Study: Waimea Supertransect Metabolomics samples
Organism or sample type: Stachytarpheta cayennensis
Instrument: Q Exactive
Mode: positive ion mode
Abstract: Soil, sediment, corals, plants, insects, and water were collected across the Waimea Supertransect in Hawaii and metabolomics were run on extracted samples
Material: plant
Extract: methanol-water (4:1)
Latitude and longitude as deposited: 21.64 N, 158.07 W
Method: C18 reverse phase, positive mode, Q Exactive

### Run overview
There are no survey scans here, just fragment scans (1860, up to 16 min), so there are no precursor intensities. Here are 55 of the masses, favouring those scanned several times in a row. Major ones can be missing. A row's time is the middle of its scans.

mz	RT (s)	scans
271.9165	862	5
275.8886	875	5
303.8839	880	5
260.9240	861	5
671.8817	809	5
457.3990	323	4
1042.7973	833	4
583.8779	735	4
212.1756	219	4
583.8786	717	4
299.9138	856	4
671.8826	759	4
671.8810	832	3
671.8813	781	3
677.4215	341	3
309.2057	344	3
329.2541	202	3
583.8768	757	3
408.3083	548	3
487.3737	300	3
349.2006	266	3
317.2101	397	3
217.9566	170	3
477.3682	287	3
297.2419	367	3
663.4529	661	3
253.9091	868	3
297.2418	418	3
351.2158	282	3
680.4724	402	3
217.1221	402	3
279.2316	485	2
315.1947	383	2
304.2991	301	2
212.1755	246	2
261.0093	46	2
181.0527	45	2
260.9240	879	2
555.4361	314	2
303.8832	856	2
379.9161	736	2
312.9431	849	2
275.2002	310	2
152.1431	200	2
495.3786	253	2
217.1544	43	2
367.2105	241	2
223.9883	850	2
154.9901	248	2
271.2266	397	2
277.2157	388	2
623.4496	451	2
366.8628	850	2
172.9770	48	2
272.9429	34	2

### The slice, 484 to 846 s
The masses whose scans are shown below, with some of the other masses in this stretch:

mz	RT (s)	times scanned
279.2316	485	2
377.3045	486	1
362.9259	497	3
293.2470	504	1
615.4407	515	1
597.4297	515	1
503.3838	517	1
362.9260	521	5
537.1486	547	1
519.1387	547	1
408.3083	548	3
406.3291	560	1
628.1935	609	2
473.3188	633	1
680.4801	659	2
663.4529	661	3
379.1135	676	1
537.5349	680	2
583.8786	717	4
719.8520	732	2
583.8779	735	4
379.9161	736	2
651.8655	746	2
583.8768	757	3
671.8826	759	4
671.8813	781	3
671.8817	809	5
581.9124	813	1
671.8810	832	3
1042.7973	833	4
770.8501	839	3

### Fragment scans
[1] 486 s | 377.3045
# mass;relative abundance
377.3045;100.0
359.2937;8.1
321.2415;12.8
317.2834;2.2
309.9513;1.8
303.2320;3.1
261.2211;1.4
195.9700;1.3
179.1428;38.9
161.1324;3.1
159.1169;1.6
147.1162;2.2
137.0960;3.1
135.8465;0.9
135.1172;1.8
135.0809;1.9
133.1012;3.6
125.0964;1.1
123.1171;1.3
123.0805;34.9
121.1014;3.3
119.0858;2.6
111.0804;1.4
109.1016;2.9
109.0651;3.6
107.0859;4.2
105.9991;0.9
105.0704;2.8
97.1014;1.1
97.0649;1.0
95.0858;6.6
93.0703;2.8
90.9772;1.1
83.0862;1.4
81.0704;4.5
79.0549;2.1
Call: The ion is C24H41O3+. (p = 0.99)

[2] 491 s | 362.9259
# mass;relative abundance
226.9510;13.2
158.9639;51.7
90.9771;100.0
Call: Reads as salt cluster ion. (p = 0.94)

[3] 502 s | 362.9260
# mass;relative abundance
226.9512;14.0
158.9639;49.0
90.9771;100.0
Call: Reads as salt cluster ion. (p = 0.94)

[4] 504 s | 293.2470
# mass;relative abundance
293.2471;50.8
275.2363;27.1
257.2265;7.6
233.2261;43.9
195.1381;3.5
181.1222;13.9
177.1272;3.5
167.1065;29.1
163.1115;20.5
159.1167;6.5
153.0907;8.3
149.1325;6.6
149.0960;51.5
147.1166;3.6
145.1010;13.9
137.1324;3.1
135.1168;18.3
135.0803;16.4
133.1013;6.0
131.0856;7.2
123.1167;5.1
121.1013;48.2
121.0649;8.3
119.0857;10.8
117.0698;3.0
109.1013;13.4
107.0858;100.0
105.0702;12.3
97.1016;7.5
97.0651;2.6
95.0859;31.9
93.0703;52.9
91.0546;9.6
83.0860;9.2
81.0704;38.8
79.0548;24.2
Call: Tentatively the lipid FA 19:3 (C19H32O2, [M+H]+). (p = 0.63)

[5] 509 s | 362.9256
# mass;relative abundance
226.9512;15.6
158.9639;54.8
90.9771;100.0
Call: Reads as salt cluster ion. (p = 0.94)

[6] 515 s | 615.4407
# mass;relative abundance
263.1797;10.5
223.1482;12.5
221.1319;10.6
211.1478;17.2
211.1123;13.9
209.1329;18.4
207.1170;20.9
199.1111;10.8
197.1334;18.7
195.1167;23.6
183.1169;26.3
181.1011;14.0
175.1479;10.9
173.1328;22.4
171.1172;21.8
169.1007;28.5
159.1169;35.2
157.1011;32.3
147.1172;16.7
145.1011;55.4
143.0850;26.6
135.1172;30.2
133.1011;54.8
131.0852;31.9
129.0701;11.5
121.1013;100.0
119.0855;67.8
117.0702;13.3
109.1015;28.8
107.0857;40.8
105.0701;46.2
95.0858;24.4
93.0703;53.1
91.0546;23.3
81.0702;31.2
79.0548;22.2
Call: The ion is C41H59O4+. (p = 0.93) Likely class: Prenol lipids.

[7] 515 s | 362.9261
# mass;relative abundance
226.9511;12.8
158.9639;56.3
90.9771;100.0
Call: Reads as salt cluster ion. (p = 0.94)

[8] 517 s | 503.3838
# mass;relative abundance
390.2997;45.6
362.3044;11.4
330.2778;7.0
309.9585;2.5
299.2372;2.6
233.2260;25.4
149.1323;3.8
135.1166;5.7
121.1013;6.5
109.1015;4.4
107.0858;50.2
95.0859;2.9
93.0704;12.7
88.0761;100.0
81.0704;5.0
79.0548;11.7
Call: Tentative composition C30H51N2O4+. (p = 0.62).
Structure candidates for C30H50N2O4 [M+H]+, most likely first: 0.36 CC(C)C(=O)NC1CCC23CC24C(=O)CC2(C)C(C(C)N(C)C)C(O)CC2(C)C4CCC3C1(C)CO; 0.64 other

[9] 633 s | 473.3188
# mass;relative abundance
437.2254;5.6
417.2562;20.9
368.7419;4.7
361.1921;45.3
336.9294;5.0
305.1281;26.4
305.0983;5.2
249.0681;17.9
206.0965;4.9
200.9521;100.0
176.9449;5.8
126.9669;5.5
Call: Tentative composition C29H46O3P+.

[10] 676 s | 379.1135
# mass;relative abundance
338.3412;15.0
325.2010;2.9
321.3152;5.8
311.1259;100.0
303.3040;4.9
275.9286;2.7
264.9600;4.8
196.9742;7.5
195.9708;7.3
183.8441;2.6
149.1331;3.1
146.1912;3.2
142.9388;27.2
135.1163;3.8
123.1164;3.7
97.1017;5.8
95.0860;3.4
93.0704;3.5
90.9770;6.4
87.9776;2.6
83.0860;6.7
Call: By mass alone: 97.1017 C7H13+, 83.0860 C6H11+.

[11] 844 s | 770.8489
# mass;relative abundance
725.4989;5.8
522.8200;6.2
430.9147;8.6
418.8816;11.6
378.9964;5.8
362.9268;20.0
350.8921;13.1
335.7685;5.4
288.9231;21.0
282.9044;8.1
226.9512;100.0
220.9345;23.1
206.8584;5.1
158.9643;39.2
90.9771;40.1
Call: Reads as salt cluster ion. (p = 0.53)

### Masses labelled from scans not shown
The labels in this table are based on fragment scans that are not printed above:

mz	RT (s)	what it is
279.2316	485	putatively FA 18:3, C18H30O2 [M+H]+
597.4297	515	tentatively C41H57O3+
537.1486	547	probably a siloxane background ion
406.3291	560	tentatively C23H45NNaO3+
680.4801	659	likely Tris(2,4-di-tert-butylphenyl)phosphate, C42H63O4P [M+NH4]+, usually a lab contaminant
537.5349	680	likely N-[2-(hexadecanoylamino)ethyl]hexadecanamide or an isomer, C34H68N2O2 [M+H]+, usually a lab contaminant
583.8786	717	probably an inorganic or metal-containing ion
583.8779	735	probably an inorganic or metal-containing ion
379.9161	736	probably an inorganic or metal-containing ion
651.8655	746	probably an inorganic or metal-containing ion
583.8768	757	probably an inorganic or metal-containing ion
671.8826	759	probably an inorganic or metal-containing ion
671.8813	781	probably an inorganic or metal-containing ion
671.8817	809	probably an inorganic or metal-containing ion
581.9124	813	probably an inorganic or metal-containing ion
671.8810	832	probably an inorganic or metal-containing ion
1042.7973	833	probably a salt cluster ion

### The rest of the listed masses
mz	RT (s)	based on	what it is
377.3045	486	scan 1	C24H41O3+
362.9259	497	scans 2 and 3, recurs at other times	probably a salt cluster ion (perhaps background, or a peak's tail)
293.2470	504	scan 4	tentatively FA 19:3, C19H32O2 [M+H]+
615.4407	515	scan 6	C41H59O4+
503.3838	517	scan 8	tentatively C30H51N2O4+
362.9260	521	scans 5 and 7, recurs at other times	probably a salt cluster ion (perhaps background, or a peak's tail)
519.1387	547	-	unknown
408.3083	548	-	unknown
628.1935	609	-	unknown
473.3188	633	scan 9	tentatively C29H46O3P+
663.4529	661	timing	probably [M+H]+ of the molecule that gives 680.4801 (likely Tris(2,4-di-tert-butylphenyl)phosphate), usually a lab contaminant
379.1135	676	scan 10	unknown
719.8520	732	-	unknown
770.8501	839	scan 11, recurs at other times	probably a salt cluster ion (perhaps background, or a peak's tail)

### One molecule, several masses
- At 659 s, 2 masses probably come from one molecule, likely Tris(2,4-di-tert-butylphenyl)phosphate (C42H63O4P), usually a lab contaminant: 680.4801 [M+NH4]+ and 663.4529 [M+H]+.